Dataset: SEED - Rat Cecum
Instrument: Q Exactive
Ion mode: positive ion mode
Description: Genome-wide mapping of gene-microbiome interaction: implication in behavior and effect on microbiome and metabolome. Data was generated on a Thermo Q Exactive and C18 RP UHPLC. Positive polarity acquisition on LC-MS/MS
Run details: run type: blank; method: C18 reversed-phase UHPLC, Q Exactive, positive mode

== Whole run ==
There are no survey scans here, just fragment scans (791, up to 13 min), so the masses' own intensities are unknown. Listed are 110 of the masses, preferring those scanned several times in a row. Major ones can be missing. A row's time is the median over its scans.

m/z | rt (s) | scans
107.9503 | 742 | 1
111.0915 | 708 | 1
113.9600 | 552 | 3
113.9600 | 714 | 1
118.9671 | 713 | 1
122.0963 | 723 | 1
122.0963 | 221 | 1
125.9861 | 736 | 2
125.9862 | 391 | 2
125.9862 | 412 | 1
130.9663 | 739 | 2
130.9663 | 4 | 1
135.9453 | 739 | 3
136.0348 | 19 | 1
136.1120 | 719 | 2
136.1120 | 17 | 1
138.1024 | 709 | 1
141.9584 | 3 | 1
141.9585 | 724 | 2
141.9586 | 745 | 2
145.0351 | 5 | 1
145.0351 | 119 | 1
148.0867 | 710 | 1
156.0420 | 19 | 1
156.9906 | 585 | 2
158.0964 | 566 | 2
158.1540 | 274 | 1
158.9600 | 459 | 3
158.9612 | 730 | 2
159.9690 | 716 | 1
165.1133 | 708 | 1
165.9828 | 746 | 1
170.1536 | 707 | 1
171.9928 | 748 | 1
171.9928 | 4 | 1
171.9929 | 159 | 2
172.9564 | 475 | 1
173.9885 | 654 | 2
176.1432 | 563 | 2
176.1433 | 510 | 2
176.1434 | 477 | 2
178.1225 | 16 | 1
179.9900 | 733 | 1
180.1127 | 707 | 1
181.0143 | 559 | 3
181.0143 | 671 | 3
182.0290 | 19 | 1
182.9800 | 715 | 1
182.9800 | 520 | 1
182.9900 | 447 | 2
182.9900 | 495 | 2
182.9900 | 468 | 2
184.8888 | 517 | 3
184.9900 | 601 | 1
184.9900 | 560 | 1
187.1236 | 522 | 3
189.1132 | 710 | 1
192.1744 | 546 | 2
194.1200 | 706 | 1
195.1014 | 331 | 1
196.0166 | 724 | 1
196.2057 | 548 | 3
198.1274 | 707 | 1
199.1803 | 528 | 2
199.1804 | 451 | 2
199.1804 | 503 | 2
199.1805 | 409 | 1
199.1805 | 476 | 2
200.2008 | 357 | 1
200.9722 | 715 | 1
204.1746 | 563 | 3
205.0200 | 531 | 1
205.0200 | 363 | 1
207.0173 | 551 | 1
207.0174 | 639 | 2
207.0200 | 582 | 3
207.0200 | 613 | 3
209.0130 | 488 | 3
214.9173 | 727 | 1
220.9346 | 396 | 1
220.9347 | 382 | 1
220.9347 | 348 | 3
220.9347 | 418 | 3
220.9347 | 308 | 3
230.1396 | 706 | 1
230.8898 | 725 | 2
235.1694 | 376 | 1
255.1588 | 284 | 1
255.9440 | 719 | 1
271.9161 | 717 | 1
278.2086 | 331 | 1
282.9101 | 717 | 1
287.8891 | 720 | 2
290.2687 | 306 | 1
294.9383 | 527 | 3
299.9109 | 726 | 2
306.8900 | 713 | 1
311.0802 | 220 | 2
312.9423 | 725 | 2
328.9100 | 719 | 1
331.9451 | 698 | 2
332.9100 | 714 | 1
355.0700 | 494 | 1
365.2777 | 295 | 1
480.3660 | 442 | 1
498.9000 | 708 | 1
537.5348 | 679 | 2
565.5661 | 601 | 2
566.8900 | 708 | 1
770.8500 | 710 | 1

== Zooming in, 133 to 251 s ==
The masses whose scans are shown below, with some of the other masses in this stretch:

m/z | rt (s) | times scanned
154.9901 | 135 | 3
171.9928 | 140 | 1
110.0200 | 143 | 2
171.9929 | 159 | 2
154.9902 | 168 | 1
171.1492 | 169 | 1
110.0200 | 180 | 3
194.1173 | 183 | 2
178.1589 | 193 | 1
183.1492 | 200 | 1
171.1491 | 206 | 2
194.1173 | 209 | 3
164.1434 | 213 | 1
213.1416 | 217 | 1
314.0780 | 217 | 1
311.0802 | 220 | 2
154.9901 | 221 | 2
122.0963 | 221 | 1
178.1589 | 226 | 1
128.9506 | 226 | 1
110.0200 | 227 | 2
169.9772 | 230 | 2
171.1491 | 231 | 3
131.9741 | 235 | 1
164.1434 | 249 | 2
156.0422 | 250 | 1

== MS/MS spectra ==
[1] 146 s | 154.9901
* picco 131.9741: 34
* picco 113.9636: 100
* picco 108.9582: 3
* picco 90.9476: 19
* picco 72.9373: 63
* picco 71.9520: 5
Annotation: Reads as inorganic or metal-containing ion.

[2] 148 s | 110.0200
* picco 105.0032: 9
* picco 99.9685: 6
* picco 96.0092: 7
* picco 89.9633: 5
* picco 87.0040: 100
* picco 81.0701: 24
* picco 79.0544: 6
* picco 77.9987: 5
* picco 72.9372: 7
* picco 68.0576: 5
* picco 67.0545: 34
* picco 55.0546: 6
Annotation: Reads as inorganic or metal-containing ion. A better scan would help confirm this.

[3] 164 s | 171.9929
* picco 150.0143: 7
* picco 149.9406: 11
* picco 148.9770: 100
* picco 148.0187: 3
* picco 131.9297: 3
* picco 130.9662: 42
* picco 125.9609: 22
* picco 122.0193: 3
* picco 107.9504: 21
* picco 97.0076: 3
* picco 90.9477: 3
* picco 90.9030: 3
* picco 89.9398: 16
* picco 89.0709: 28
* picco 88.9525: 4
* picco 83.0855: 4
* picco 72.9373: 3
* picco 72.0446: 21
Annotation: Reads as inorganic or metal-containing ion.

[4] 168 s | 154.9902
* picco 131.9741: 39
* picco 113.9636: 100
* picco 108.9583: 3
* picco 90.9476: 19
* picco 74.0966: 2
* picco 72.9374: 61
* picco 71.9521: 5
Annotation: Reads as inorganic or metal-containing ion.

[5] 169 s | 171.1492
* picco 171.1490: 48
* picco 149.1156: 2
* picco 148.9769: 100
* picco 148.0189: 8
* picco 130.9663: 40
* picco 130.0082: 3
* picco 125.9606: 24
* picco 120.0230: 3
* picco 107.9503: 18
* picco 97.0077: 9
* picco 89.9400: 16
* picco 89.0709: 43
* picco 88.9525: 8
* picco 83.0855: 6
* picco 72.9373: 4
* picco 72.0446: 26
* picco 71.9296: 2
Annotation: Tentative composition C9H19N2O+. Some main peaks are unassigned, so the spectrum may be mixed.

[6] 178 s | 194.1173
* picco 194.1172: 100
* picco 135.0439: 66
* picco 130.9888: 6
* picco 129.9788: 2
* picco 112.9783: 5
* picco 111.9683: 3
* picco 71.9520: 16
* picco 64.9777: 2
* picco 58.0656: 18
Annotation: Ion C11H16NO2+, likely [M]+ of C11H16NO2; structure open.
Fragment ions:
- 194.1172: precursor
- 135.0439: C8H7O2+ (C3H9N lost)
- 58.0656: C3H8N+ (C8H8O2 lost)
Ranked candidates for C11H16NO2 [M]+:
- (4-carboxyphenyl)methyl-trimethylazanium, C[N+](C)(C)Cc1ccc(C(=O)O)cc1: 0.48
- (3-carboxyphenyl)methyl-trimethylazanium, C[N+](C)(C)Cc1cccc(C(=O)O)c1: 0.03
- other: 0.49

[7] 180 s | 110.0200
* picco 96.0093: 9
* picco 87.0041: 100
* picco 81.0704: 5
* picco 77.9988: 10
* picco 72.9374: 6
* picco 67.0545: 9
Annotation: Reads as inorganic or metal-containing ion. A better scan would help confirm this.

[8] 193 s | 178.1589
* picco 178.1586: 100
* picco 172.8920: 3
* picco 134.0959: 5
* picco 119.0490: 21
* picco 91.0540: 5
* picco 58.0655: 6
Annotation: Tentative composition C12H20N+.

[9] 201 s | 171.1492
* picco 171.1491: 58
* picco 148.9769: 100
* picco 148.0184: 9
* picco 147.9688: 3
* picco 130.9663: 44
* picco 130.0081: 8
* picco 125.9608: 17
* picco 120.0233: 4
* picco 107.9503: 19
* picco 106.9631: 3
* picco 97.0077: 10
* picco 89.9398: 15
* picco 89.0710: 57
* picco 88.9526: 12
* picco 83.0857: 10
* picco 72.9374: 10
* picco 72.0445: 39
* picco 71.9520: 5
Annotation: Tentative composition C9H19N2O+. Some main peaks are unassigned, so the spectrum may be mixed.

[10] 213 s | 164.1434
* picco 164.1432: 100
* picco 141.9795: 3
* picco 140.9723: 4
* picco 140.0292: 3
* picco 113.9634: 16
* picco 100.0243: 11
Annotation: Composition C11H18N+; not identified further. A better scan would help confirm this.

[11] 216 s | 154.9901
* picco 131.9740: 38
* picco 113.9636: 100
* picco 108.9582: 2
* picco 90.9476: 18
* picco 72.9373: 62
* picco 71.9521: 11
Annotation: Reads as inorganic or metal-containing ion.

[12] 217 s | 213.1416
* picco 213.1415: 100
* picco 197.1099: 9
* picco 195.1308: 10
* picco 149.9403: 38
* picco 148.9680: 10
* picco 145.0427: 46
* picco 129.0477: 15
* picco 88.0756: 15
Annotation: Reads as inorganic or metal-containing ion. A better scan would help confirm this.

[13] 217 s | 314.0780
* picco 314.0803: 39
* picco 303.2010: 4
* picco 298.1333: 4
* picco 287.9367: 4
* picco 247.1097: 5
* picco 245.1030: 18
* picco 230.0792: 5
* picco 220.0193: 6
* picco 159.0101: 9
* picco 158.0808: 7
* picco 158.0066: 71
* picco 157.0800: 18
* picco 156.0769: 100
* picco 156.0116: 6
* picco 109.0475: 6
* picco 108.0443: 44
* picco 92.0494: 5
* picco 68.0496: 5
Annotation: No confident formula. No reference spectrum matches.

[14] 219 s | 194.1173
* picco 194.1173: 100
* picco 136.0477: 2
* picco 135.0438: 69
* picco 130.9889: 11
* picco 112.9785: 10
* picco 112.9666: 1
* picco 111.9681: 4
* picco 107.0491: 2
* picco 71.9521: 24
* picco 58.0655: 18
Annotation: Ion C11H16NO2+, likely [M]+ of C11H16NO2; structure open.
Fragment ions:
- 194.1173: precursor
- 135.0438: C8H7O2+ (C3H9N lost)
- 58.0655: C3H8N+ (C8H8O2 lost)
Ranked candidates for C11H16NO2 [M]+:
- (4-carboxyphenyl)methyl-trimethylazanium, C[N+](C)(C)Cc1ccc(C(=O)O)cc1: 0.48
- (3-carboxyphenyl)methyl-trimethylazanium, C[N+](C)(C)Cc1cccc(C(=O)O)c1: 0.03
- other: 0.49

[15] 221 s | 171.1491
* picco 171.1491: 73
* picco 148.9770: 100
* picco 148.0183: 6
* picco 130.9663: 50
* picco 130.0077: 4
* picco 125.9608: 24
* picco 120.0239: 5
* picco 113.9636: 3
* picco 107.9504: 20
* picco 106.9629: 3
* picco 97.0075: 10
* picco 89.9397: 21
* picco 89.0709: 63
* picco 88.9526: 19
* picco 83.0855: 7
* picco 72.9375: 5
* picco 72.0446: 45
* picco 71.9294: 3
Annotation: Tentative composition C9H19N2O+. Some main peaks are unassigned, so the spectrum may be mixed.

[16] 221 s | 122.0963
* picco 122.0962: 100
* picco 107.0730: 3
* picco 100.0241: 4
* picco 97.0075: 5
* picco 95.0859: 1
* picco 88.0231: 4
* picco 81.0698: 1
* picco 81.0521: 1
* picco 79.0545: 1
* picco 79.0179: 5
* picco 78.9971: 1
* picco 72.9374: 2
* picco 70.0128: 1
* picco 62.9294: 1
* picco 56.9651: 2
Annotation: Ion C8H12N+, likely [M+H]+ of C8H11N; structure open.

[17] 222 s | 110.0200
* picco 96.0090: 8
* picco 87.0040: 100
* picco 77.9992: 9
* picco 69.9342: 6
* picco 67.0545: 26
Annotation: Reads as inorganic or metal-containing ion. A better scan would help confirm this.

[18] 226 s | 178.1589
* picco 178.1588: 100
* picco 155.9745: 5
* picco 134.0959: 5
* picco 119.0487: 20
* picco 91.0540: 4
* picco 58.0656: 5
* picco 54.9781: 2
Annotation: Tentative composition C12H20N+.

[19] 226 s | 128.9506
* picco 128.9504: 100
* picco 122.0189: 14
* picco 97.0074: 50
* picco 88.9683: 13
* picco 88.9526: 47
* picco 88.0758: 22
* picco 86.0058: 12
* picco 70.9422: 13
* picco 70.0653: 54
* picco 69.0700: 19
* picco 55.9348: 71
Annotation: Reads as inorganic or metal-containing ion. A better scan would help confirm this.

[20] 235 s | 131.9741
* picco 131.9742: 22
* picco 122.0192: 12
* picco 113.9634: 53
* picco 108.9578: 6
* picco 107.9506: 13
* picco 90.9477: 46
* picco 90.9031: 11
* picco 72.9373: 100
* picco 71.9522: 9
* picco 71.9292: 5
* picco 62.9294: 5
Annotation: Reads as inorganic or metal-containing ion.

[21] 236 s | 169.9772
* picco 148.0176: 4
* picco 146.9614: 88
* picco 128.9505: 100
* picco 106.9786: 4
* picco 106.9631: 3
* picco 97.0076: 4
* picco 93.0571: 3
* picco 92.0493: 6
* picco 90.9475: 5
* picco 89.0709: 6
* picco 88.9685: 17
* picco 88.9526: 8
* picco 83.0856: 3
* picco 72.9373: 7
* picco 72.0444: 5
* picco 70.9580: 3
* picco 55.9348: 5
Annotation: Reads as inorganic or metal-containing ion.

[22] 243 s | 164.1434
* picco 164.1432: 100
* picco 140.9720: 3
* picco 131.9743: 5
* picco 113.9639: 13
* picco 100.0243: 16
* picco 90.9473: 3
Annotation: Composition C11H18N+; not identified further. A better scan would help confirm this.

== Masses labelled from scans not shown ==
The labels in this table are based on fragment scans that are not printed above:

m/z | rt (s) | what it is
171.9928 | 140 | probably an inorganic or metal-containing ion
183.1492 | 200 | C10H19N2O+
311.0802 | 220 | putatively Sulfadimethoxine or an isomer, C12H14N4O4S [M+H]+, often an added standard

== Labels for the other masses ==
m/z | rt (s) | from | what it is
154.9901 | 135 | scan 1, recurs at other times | probably an inorganic or metal-containing ion (perhaps background, or a peak's tail)
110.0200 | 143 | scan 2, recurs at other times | probably an inorganic or metal-containing ion (perhaps background, or a peak's tail)
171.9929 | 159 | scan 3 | probably an inorganic or metal-containing ion
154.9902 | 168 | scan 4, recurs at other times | probably an inorganic or metal-containing ion (perhaps background, or a peak's tail)
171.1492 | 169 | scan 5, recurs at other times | tentatively C9H19N2O+ (the spectrum may be mixed) (perhaps background, or a peak's tail)
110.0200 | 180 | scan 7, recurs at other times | probably an inorganic or metal-containing ion (perhaps background, or a peak's tail)
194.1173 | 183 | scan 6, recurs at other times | probably C11H16NO2 [M]+ (perhaps background, or a peak's tail)
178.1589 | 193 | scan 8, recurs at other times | tentatively C12H20N+ (perhaps background, or a peak's tail)
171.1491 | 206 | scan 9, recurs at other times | tentatively C9H19N2O+ (the spectrum may be mixed) (perhaps background, or a peak's tail)
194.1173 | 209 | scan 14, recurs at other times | probably C11H16NO2 [M]+ (perhaps background, or a peak's tail)
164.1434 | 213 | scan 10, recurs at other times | probably C11H18N+ (perhaps background, or a peak's tail)
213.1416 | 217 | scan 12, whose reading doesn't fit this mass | not assigned
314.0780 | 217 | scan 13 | not assigned
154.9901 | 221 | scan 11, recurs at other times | probably an inorganic or metal-containing ion (perhaps background, or a peak's tail)
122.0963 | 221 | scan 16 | probably C8H11N [M+H]+
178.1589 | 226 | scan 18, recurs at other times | tentatively C12H20N+ (perhaps background, or a peak's tail)
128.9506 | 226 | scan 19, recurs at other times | probably an inorganic or metal-containing ion (perhaps background, or a peak's tail)
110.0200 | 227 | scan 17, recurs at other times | probably an inorganic or metal-containing ion (perhaps background, or a peak's tail)
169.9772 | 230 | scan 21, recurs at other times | probably an inorganic or metal-containing ion (perhaps background, or a peak's tail)
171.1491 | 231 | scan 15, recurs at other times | tentatively C9H19N2O+ (the spectrum may be mixed) (perhaps background, or a peak's tail)
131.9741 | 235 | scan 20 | probably an inorganic or metal-containing ion
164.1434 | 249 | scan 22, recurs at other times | probably C11H18N+ (perhaps background, or a peak's tail)
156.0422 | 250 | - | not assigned